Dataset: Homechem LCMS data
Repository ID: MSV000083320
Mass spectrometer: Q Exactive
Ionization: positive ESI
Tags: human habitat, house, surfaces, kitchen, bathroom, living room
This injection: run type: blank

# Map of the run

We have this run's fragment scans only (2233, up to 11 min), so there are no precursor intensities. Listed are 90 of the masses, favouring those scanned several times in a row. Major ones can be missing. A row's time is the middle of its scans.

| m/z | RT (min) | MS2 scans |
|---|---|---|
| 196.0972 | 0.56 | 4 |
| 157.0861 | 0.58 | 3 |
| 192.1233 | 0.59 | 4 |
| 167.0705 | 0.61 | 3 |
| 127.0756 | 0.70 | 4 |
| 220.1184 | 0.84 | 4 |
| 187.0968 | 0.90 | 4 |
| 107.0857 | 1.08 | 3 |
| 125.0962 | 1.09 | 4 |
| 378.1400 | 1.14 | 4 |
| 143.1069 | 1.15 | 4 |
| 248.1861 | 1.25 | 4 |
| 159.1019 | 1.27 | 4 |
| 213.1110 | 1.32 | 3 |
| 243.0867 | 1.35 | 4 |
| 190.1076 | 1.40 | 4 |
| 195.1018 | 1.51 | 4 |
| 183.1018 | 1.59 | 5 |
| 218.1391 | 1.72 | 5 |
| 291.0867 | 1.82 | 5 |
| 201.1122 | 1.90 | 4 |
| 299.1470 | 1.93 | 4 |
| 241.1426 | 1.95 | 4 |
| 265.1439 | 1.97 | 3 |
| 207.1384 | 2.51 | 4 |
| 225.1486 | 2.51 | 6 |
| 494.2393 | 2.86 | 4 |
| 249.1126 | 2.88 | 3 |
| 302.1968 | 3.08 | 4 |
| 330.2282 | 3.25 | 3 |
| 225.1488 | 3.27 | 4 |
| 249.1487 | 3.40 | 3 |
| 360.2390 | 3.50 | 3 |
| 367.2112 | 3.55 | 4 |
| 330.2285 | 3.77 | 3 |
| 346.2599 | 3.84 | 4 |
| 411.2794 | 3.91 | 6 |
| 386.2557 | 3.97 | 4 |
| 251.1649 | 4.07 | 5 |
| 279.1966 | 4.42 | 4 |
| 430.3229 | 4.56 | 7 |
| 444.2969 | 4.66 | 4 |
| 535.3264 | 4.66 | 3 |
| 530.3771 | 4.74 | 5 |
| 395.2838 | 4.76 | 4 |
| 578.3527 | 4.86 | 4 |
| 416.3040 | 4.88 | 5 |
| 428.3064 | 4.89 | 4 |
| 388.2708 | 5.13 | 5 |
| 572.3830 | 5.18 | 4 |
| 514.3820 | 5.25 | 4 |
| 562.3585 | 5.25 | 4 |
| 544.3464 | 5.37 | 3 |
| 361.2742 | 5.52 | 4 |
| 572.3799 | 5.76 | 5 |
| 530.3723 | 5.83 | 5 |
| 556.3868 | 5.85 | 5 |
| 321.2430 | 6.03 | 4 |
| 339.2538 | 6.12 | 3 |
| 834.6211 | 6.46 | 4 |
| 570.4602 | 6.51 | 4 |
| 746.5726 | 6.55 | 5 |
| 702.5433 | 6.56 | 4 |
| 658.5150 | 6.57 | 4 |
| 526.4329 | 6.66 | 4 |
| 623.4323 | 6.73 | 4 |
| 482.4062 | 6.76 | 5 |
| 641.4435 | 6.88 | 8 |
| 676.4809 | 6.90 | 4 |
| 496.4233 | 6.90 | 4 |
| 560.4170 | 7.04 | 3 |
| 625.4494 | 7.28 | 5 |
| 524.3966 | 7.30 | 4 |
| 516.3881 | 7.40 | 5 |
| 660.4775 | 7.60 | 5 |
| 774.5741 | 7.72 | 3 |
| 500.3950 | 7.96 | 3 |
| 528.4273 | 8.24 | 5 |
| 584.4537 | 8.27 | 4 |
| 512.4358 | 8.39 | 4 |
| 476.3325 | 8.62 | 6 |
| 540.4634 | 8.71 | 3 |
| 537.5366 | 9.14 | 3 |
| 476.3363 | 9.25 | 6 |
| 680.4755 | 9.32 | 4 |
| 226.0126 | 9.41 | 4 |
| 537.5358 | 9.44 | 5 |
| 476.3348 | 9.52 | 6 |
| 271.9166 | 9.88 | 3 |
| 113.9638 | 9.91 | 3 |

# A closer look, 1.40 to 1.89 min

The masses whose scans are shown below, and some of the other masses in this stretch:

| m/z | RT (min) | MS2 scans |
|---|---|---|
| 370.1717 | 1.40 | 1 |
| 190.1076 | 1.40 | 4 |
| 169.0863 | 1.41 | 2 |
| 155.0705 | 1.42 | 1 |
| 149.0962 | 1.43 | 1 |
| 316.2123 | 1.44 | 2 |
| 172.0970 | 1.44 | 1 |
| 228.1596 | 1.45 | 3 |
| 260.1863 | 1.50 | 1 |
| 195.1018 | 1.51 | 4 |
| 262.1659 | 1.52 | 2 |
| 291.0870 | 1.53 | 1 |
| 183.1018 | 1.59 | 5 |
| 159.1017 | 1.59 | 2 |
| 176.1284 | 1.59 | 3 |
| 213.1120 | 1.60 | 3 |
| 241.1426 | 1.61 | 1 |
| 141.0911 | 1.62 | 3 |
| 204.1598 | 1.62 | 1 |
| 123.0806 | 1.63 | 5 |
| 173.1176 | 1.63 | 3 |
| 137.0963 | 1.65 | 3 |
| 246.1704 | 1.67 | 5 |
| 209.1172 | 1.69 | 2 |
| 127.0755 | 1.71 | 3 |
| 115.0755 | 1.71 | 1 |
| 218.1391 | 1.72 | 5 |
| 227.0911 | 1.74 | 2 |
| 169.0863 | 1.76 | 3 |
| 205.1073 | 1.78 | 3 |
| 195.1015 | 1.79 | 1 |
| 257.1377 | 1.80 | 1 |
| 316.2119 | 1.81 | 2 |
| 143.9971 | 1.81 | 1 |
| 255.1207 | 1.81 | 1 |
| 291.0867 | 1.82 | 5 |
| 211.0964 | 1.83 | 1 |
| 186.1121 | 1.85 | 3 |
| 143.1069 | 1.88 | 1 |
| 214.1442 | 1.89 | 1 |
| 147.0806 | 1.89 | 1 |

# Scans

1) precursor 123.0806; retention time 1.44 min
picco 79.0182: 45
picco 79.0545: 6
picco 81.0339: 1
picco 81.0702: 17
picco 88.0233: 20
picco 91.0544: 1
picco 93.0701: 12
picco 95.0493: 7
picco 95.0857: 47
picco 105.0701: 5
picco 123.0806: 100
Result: C8H11O+; most likely C8H10O as [M+H]+. No structure assigned. Estimated probability 0.98.
Fragment ions: 105.0701 C8H9+ (loss of H2O); 95.0857 C7H11+ (loss of CO); 95.0493 C6H7O+ (loss of C2H4); 93.0701 C7H9+ (loss of CH2O); 81.0702 C6H9+ (loss of C2H2O); 79.0545 C6H7+ (loss of C2H4O); 79.0182 C5H3O+ (loss of C3H8)
Possible structures for C8H10O [M+H]+ (probability): 3% 4-Ethylphenol, CCc1ccc(O)cc1; 3% 1-Phenylethanol, CC(O)c1ccccc1; 3% 2-Methylbenzyl alcohol, Cc1ccccc1CO; 3% 2,6-Xylenol, Cc1cccc(C)c1O; 88% other

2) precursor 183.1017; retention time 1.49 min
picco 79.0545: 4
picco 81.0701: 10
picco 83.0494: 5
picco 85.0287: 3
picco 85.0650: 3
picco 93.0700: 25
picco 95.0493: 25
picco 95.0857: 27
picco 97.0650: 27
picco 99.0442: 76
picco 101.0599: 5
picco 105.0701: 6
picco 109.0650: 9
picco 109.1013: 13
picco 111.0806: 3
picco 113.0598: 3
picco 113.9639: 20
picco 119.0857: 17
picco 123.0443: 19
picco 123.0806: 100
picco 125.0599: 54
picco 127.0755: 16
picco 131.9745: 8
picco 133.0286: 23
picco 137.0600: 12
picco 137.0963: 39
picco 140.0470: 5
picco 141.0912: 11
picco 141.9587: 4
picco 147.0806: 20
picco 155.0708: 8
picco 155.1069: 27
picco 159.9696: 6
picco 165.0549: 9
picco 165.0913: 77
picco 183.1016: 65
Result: Ion formula C10H15O3+; adduct and structure open. Estimated probability 1.00.
Fragment ions: 183.1016 C10H15O3+ (precursor); 165.0913 C10H13O2+ (loss of H2O); 155.1069 C9H15O2+ (loss of CO); 155.0708 C8H11O3+ (loss of C2H4); 147.0806 C10H11O+ (loss of 2 H2O); 141.0912 C8H13O2+ (loss of C2H2O); 137.0963 C9H13O+ (loss of CH2O2); 137.0600 C8H9O2+ (loss of C2H6O); 127.0755 C7H11O2+ (loss of C3H4O); 125.0599 C7H9O2+ (loss of C3H6O); 123.0443 C7H7O2+ (loss of C3H8O); 119.0857 C9H11+ (loss of CH2O2 + H2O); 109.1013 C8H13+ (loss of C2H2O3); 109.0650 C7H9O+ (loss of C3H6O2); 105.0701 C8H9+ (loss of C2H6O3); 101.0599 C5H9O2+ (loss of C5H6O); 99.0442 C5H7O2+ (loss of C5H8O); 97.0650 C6H9O+ (loss of C4H6O2); 95.0857 C7H11+ (loss of C3H4O3); 95.0493 C6H7O+ (loss of C4H8O2); 93.0700 C7H9+ (loss of C3H6O3); 83.0494 C5H7O+ (loss of C5H8O2); 81.0701 C6H9+ (loss of C4H6O3); 79.0545 C6H7+ (loss of C4H8O3)

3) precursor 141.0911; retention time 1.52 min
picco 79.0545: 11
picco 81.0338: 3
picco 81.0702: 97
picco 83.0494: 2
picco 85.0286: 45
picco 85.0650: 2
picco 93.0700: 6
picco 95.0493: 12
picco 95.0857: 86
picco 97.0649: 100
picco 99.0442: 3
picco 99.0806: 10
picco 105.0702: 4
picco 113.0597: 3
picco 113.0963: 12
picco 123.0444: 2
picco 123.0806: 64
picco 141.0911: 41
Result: Ion formula C8H13O2+; adduct and structure open. Estimated probability 1.00.
Fragment ions: 141.0911 C8H13O2+ (precursor); 113.0963 C7H13O+ (loss of CO); 99.0806 C6H11O+ (loss of C2H2O); 97.0649 C6H9O+ (loss of C2H4O); 95.0857 C7H11+ (loss of CH2O2); 95.0493 C6H7O+ (loss of C2H6O); 93.0700 C7H9+ (loss of CH4O2); 85.0286 C4H5O2+ (loss of C4H8); 81.0702 C6H9+ (loss of C2H4O2); 79.0545 C6H7+ (loss of C2H6O2)

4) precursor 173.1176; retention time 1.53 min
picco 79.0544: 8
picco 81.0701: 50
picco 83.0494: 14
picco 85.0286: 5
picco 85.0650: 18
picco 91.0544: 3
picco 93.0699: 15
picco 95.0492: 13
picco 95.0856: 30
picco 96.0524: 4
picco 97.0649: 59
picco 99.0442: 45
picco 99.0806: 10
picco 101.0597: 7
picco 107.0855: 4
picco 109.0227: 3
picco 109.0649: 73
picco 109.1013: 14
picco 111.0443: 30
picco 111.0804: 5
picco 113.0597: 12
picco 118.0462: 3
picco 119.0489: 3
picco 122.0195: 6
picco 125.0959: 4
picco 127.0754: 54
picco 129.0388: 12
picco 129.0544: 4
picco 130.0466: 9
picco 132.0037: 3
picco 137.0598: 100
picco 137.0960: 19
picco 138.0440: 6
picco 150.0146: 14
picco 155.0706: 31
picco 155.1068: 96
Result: C9H17O3+; most likely C9H16O3 as [M+H]+. No structure assigned. Estimated probability 0.81.
Fragment ions: 155.1068 C9H15O2+ (loss of H2O); 137.0960 C9H13O+ (loss of 2 H2O); 127.0754 C7H11O2+ (loss of C2H6O); 113.0597 C6H9O2+ (loss of C3H8O); 111.0804 C7H11O+ (loss of C2H6O2); 111.0443 C6H7O2+; 109.1013 C8H13+ (loss of CH2O2 + H2O); 109.0649 C7H9O+; 107.0855 C8H11+; 101.0597 C5H9O2+ (loss of C4H8O); 99.0806 C6H11O+ (loss of C3H6O2); 99.0442 C5H7O2+ (loss of C4H10O); 97.0649 C6H9O+ (loss of C3H8O2); 95.0856 C7H11+ (loss of C2H6O3); 95.0492 C6H7O+; 93.0699 C7H9+; 85.0650 C5H9O+ (loss of C4H8O2); 85.0286 C4H5O2+ (loss of C5H12O); 83.0494 C5H7O+ (loss of C4H10O2); 81.0701 C6H9+ (loss of C3H8O3); 79.0544 C6H7+

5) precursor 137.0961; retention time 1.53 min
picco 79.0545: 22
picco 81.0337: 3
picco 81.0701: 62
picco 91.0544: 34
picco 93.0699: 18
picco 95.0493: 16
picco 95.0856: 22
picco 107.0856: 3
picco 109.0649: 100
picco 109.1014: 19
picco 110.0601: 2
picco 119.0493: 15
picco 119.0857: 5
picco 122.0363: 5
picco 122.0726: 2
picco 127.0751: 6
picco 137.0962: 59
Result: Elutes with scan 4, and the two masses fit one molecule, C9H16O3, as [M+H]+ there and [M+H-2H2O]+ here. The ion is then C9H13O+.
Fragment ions: 137.0962 C9H13O+ (precursor); 119.0857 C9H11+ (loss of H2O); 109.1014 C8H13+ (loss of CO); 109.0649 C7H9O+ (loss of C2H4); 95.0856 C7H11+ (loss of C2H2O); 95.0493 C6H7O+ (loss of C3H6); 93.0699 C7H9+ (loss of C2H4O); 91.0544 C7H7+ (loss of C2H6O); 81.0701 C6H9+ (loss of C3H4O); 79.0545 C6H7+ (loss of C3H6O)

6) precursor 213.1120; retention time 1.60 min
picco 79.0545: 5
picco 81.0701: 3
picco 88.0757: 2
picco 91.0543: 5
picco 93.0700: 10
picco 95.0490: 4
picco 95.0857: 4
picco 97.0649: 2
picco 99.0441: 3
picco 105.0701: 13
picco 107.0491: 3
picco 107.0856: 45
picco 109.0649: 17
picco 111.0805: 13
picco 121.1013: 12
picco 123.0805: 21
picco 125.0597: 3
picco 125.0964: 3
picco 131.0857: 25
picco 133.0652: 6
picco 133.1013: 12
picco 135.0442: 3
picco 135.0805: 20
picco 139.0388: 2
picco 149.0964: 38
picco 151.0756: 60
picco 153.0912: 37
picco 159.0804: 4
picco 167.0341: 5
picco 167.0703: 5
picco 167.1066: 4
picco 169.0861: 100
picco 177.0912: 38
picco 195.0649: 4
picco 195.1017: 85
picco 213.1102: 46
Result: Best ion formula, uncertain: C11H17O4+. A better scan would help confirm this. Estimated probability 0.74.
Fragment ions: 213.1102 C11H17O4+ (precursor); 195.1017 C11H15O3+ (loss of H2O); 177.0912 C11H13O2+ (loss of 2 H2O); 169.0861 C9H13O3+ (loss of C2H4O); 167.0703 C9H11O3+ (loss of C2H6O); 153.0912 C9H13O2+ (loss of C2H4O2); 151.0756 C9H11O2+ (loss of C2H6O2); 133.0652 C9H9O+; 131.0857 C10H11+; 111.0805 C7H11O+ (loss of C4H6O3); 109.0649 C7H9O+ (loss of C4H8O3); 107.0856 C8H11+ (loss of C3H6O4); 105.0701 C8H9+ (loss of C3H8O4); 95.0857 C7H11+ (loss of C4H6O4); 93.0700 C7H9+ (loss of C4H8O4); 91.0543 C7H7+ (loss of C4H10O4); 79.0545 C6H7+ (loss of C5H10O4)

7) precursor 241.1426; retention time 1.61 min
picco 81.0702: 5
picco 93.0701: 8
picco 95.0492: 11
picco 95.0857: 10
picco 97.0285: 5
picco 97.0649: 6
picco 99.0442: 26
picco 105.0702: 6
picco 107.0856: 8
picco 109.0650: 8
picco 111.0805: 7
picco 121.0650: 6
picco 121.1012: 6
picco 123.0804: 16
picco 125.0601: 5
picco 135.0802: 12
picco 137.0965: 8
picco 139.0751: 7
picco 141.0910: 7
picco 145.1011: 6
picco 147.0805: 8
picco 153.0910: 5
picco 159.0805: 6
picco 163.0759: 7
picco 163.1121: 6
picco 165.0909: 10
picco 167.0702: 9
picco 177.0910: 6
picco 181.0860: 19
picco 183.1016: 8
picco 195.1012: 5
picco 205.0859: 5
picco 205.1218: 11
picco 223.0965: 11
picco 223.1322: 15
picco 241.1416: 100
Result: Precursor loses H2O to 223.1322, 2 H2O to 205.1218, C2H6O to 195.1012. Fragments with one fitting formula: 163.1121 C11H15O+, 137.0965 C9H13O+, 125.0601 C7H9O2+, 121.0650 C8H9O+, 111.0805 C7H11O+, 109.0650 C7H9O+, 107.0856 C8H11+, 105.0702 C8H9+, 99.0442 C5H7O2+, 97.0649 C6H9O+, 97.0285 C5H5O2+, 95.0857 C7H11+, 95.0492 C6H7O+, 93.0701 C7H9+, 81.0702 C6H9+. No formula scored well. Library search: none.

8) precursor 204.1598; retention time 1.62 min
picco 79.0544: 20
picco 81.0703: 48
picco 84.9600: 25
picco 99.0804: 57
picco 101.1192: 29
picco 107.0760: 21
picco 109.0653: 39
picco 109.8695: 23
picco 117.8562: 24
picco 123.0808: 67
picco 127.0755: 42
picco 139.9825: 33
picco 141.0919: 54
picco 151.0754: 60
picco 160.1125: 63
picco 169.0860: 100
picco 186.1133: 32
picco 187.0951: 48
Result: Best ion formula, uncertain: C10H22NO3+.

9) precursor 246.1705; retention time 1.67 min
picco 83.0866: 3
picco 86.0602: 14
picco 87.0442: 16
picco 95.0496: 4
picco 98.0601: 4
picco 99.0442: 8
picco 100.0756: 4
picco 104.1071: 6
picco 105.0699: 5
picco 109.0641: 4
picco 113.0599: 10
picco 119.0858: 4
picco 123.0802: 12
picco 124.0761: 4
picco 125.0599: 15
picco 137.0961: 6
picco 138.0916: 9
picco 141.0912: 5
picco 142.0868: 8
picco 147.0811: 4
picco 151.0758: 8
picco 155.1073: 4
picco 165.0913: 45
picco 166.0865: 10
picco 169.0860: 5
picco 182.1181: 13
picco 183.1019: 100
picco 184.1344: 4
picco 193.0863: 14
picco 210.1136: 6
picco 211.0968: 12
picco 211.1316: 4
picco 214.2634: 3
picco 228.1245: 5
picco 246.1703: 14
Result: C12H24NO4+; most likely C12H20O4 as [M+NH4]+. No structure assigned. Estimated probability 0.84.
Fragment ions: 246.1703 C12H24NO4+ (precursor); 184.1344 C10H18NO2+ (loss of C2H6O2); 183.1019 C10H15O3+; 182.1181 C10H16NO2+; 169.0860 C9H13O3+; 166.0865 C9H12NO2+; 165.0913 C10H13O2+; 151.0758 C9H11O2+; 147.0811 C10H11O+; 141.0912 C8H13O2+ (loss of C4H11NO2); 137.0961 C9H13O+; 125.0599 C7H9O2+; 113.0599 C6H9O2+ (loss of C6H15NO2); 109.0641 C7H9O+; 105.0699 C8H9+; 99.0442 C5H7O2+ (loss of C7H17NO2); 87.0442 C4H7O2+ (loss of C8H17NO2)

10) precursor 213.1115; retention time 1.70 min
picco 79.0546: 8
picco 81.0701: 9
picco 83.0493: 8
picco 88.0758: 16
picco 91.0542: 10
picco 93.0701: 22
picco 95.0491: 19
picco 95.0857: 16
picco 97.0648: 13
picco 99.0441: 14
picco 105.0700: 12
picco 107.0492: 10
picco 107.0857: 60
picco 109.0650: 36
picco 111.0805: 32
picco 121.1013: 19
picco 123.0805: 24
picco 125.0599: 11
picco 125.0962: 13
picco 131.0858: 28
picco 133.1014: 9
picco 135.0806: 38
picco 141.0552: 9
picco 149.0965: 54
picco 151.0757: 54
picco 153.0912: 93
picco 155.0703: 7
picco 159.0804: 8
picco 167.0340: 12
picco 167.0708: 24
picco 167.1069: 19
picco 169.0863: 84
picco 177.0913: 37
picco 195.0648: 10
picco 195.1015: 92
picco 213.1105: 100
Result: Precursor loses H2O to 195.1015, 2 H2O to 177.0913, CH2O2 to 167.1069, C2H4O2 to 153.0912. Fragments with one fitting formula: 155.0703 C8H11O3+, 141.0552 C7H9O3+, 125.0599 C7H9O2+, 111.0805 C7H11O+, 109.0650 C7H9O+, 107.0857 C8H11+, 107.0492 C7H7O+, 105.0700 C8H9+, 99.0441 C5H7O2+, 97.0648 C6H9O+, 95.0857 C7H11+, 95.0491 C6H7O+, 93.0701 C7H9+, 91.0542 C7H7+, 88.0758 C4H10NO+, 83.0493 C5H7O+, 81.0701 C6H9+, 79.0546 C6H7+. No formula scored well. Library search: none.

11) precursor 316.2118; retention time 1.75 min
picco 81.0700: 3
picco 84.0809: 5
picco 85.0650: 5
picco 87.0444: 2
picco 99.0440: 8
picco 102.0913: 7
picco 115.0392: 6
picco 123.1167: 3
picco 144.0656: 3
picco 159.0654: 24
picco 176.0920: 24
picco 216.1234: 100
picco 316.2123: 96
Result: [M+H]+ of C16H29NO5; best candidate, uncertain: COC(=O)CCC(=O)OCCN1C(C)(C)CC(O)CC1(C)C. Estimated probability 0.65.
Fragment ions: 316.2123 C16H30NO5+ (precursor); 216.1234 C10H18NO4+ (loss of C6H12O); 176.0920 C7H14NO4+ (loss of C9H16O); 159.0654 C7H11O4+ (loss of C9H19NO); 115.0392 C5H7O3+; 102.0913 C5H12NO+; 99.0440 C5H7O2+; 85.0650 C5H9O+; 84.0809 C5H10N+
Possible structures for C16H29NO5 [M+H]+ (probability): 65% COC(=O)CCC(=O)OCCN1C(C)(C)CC(O)CC1(C)C; 6% C=C(CC(=O)OC)OOCCN1C(C)(C)CC(O)CC1(C)C; 3% COC(=O)CCC(=O)OCCN1C(C)(C)CCC(O)C1(C)C; 26% other

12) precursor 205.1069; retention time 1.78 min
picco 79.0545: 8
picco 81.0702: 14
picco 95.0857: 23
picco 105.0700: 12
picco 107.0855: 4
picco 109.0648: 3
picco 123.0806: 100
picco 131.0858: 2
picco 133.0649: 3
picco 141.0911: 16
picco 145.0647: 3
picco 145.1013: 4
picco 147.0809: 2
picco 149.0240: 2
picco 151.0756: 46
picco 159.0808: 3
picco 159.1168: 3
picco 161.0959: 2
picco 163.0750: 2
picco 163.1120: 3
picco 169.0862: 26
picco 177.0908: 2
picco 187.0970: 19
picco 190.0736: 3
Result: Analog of Hydroxysebacic acid (O=C(O)CCCCCCC(O)CC(=O)O); mass difference -14.0157, -CH2. Formula C9H16O5, [M+H]+. Most simply one CH2 fewer (demethylated form or lower homolog), position undetermined. The formula is firmer than the structure.
Fragment ions: 187.0970 C9H15O4+ (loss of H2O); 169.0862 C9H13O3+ (loss of 2 H2O); 151.0756 C9H11O2+ (loss of 3 H2O); 141.0911 C8H13O2+ (loss of CH2O2 + H2O); 133.0649 C9H9O+; 109.0648 C7H9O+; 105.0700 C8H9+; 95.0857 C7H11+ (loss of C2H6O5); 81.0702 C6H9+ (loss of C3H8O5); 79.0545 C6H7+

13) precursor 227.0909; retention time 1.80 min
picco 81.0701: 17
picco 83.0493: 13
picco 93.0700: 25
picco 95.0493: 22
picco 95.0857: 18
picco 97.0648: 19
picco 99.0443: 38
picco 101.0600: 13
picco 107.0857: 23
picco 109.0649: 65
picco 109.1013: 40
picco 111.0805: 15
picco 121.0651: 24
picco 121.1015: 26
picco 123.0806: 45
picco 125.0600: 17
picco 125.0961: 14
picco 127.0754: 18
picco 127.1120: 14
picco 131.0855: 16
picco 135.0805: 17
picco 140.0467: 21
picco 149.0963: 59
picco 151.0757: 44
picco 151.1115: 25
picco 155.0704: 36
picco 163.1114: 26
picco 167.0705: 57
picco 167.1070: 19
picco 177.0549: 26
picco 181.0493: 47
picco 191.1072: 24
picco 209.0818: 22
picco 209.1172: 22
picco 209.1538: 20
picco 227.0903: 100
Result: C11H15O5+; most likely C11H14O5 as [M+H]+. No structure assigned. A better scan would help confirm this. Estimated probability 0.72.
Fragment ions: 227.0903 C11H15O5+ (precursor); 209.0818 C11H13O4+ (loss of H2O); 181.0493 C9H9O4+ (loss of C2H6O); 177.0549 C10H9O3+; 167.0705 C9H11O3+ (loss of C2H4O2); 155.0704 C8H11O3+ (loss of C3H4O2); 151.0757 C9H11O2+ (loss of C2H4O3); 140.0467 C7H8O3+•; 131.0855 C10H11+ (loss of CH4O5); 127.1120 C8H15O+ (loss of C3O4); 127.0754 C7H11O2+ (loss of C4H4O3); 125.0600 C7H9O2+ (loss of C4H6O3); 121.0651 C8H9O+ (loss of C3H6O4); 111.0805 C7H11O+ (loss of C4H4O4); 109.1013 C8H13+ (loss of C3H2O5); 109.0649 C7H9O+ (loss of C4H6O4); 107.0857 C8H11+ (loss of C3H4O5); 101.0600 C5H9O2+ (loss of C6H6O3); 99.0443 C5H7O2+ (loss of C6H8O3); 97.0648 C6H9O+ (loss of C5H6O4); 95.0857 C7H11+ (loss of C4H4O5); 95.0493 C6H7O+ (loss of C5H8O4); 93.0700 C7H9+ (loss of C4H6O5); 83.0493 C5H7O+ (loss of C6H8O4); 81.0701 C6H9+ (loss of C5H6O5)
Possible structures for C11H14O5 [M+H]+ (probability): 29% COc1cc(C(=O)CCO)cc(OC)c1O; 71% other

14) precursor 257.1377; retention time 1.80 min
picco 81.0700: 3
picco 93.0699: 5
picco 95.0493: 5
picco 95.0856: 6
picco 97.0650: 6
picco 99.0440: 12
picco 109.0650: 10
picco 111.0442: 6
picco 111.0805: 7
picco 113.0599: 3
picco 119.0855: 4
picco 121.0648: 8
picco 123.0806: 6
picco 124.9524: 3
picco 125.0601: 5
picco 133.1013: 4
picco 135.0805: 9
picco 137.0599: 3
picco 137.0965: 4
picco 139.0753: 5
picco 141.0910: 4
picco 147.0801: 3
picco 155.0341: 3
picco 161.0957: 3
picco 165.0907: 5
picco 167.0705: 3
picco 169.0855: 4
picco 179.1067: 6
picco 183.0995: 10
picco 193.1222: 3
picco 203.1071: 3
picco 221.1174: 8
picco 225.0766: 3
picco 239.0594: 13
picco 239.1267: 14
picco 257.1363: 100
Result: Precursor loses H2O to 239.1267, 2 H2O to 221.1174, C6H10O4 to 111.0805, C6H10O5 to 95.0856. Fragments with one fitting formula: 141.0910 C8H13O2+, 137.0965 C9H13O+, 125.0601 C7H9O2+, 121.0648 C8H9O+, 119.0855 C9H11+, 113.0599 C6H9O2+, 111.0805 C7H11O+, 111.0442 C6H7O2+, 109.0650 C7H9O+, 99.0440 C5H7O2+, 97.0650 C6H9O+, 95.0856 C7H11+, 95.0493 C6H7O+, 93.0699 C7H9+, 81.0700 C6H9+. No formula scored well. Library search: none.

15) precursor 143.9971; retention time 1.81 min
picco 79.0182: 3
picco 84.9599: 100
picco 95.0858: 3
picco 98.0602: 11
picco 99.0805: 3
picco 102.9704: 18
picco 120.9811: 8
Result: Probably not a sample metabolite as such: calcium adduct ion, CaC3H6NO3+. Estimated probability 0.58.

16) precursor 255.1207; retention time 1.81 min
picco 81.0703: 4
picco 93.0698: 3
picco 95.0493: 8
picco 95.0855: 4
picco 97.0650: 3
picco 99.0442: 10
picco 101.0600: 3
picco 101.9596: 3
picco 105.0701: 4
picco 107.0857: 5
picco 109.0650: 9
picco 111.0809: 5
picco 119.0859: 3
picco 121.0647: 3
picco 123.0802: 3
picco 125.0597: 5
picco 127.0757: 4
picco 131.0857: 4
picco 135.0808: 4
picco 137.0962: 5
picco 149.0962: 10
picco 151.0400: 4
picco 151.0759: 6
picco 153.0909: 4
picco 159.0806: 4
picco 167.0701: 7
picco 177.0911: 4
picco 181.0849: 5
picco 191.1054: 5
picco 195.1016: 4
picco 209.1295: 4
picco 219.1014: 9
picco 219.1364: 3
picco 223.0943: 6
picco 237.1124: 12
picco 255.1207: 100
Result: C11H20NaO5+; most likely C11H20O5 as [M+Na]+. No structure assigned. A better scan would help confirm this. Estimated probability 0.80.
Fragment ions: 255.1207 C11H20NaO5+ (precursor); 223.0943 C10H16NaO4+ (loss of CH4O); 195.1016 C11H15O3+; 191.1054 C10H16NaO2+ (loss of CH2O2 + H2O); 177.0911 C11H13O2+; 167.0701 C9H11O3+; 159.0806 C11H11O+; 153.0909 C9H13O2+; 151.0759 C9H11O2+; 137.0962 C9H13O+; 131.0857 C10H11+; 127.0757 C7H11O2+ (loss of C4H9NaO3); 125.0597 C7H9O2+; 121.0647 C8H9O+; 119.0859 C9H11+; 111.0809 C7H11O+ (loss of C4H9NaO4); 109.0650 C7H9O+; 107.0857 C8H11+; 105.0701 C8H9+; 101.0600 C5H9O2+ (loss of C6H11NaO3); 99.0442 C5H7O2+ (loss of C6H13NaO3); 97.0650 C6H9O+ (loss of C5H11NaO4); 95.0855 C7H11+ (loss of C4H9NaO5); 95.0493 C6H7O+; 93.0698 C7H9+; 81.0703 C6H9+ (loss of C5H11NaO5)

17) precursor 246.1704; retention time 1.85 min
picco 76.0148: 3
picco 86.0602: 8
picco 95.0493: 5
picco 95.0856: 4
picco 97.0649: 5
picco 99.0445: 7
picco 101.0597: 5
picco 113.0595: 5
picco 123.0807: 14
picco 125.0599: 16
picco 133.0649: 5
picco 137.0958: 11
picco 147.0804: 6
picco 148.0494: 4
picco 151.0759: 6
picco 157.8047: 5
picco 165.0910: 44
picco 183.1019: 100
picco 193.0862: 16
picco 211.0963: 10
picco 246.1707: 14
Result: C12H24NO4+; most likely C12H20O4 as [M+NH4]+. No structure assigned. Estimated probability 0.90.
Fragment ions: 246.1707 C12H24NO4+ (precursor); 183.1019 C10H15O3+; 165.0910 C10H13O2+; 151.0759 C9H11O2+; 147.0804 C10H11O+; 137.0958 C9H13O+; 133.0649 C9H9O+; 125.0599 C7H9O2+; 113.0595 C6H9O2+ (loss of C6H15NO2); 101.0597 C5H9O2+ (loss of C7H15NO2); 99.0445 C5H7O2+ (loss of C7H17NO2); 97.0649 C6H9O+ (loss of C6H15NO3); 95.0856 C7H11+ (loss of C5H13NO4); 95.0493 C6H7O+

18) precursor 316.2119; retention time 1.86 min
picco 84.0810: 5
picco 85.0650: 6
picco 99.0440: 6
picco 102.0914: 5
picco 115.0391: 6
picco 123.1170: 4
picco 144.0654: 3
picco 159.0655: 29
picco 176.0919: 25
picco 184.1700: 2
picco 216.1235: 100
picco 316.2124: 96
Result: [M+H]+ of C16H29NO5; best candidate, uncertain: COC(=O)CCC(=O)OCCN1C(C)(C)CC(O)CC1(C)C. Estimated probability 0.66.
Fragment ions: 316.2124 C16H30NO5+ (precursor); 216.1235 C10H18NO4+ (loss of C6H12O); 176.0919 C7H14NO4+ (loss of C9H16O); 159.0655 C7H11O4+ (loss of C9H19NO); 123.1170 C9H15+ (loss of C7H15NO5); 115.0391 C5H7O3+; 102.0914 C5H12NO+; 99.0440 C5H7O2+; 85.0650 C5H9O+; 84.0810 C5H10N+
Possible structures for C16H29NO5 [M+H]+ (probability): 66% COC(=O)CCC(=O)OCCN1C(C)(C)CC(O)CC1(C)C; 6% C=C(CC(=O)OC)OOCCN1C(C)(C)CC(O)CC1(C)C; 3% COC(=O)CCC(=O)OCCN1C(C)(C)CCC(O)C1(C)C; 25% other

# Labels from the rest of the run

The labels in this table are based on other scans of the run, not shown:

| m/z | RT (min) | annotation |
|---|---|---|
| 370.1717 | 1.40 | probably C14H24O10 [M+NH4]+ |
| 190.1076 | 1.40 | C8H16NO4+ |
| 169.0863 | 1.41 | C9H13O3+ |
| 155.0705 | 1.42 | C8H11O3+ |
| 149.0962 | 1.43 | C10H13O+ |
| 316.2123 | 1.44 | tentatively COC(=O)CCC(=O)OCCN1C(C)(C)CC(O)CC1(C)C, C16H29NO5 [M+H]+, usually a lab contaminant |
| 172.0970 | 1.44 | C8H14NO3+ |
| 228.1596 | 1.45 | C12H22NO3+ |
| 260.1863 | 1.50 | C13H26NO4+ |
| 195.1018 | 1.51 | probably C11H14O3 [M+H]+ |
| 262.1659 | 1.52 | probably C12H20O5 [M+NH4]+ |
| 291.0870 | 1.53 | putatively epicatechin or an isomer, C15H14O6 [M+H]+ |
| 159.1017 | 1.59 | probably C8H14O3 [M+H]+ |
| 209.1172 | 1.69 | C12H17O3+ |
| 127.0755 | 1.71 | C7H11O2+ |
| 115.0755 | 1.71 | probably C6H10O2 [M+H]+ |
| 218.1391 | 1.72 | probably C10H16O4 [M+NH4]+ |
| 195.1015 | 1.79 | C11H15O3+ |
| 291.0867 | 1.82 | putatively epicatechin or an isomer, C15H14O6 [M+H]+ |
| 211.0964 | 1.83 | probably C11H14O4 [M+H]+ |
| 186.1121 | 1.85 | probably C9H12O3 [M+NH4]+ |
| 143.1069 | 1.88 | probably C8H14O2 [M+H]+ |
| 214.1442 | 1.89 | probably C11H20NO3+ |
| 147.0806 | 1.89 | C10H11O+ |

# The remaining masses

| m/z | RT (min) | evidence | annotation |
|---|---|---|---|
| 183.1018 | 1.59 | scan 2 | C10H15O3+ |
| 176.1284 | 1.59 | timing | probably [M+NH4]+ of the molecule that gives 159.1017 (C8H14O3) |
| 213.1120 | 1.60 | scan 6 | tentatively C11H17O4+ |
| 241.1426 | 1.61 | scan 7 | unknown |
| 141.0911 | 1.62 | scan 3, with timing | probably [M+H-H2O]+ of the molecule that gives 159.1017 (C8H14O3) |
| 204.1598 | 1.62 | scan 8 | tentatively C10H22NO3+ |
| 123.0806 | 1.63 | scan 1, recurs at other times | probably C8H10O [M+H]+ (perhaps background, or a peak's tail) |
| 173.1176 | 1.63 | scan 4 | probably C9H16O3 [M+H]+ |
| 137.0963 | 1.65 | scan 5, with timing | probably [M+H-2H2O]+ of the molecule that gives 173.1176 (C9H16O3) |
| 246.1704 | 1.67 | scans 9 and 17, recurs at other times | probably C12H20O4 [M+NH4]+ (perhaps background, or a peak's tail) |
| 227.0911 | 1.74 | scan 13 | probably C11H14O5 [M+H]+ |
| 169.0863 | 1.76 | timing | probably [M+H-2H2O]+ of the molecule that gives 205.1073 (C9H16O5) |
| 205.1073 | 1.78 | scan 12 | probably C9H16O5 [M+H]+ |
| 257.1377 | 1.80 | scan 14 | unknown |
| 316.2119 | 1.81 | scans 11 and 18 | tentatively COC(=O)CCC(=O)OCCN1C(C)(C)CC(O)CC1(C)C, C16H29NO5 [M+H]+, usually a lab contaminant |
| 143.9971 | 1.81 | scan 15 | probably a calcium adduct ion |
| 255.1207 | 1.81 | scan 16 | probably C11H20O5 [M+Na]+ |

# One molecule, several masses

- At 1.59 min, 3 masses probably come from one molecule, C8H14O3: 159.1017 [M+H]+, 176.1284 [M+NH4]+ and 141.0911 [M+H-H2O]+.
- At 1.63 min, 2 masses probably come from one molecule, C9H16O3: 173.1176 [M+H]+ and 137.0963 [M+H-2H2O]+.
- At 1.78 min, 2 masses probably come from one molecule, C9H16O5: 205.1073 [M+H]+ and 169.0863 [M+H-2H2O]+.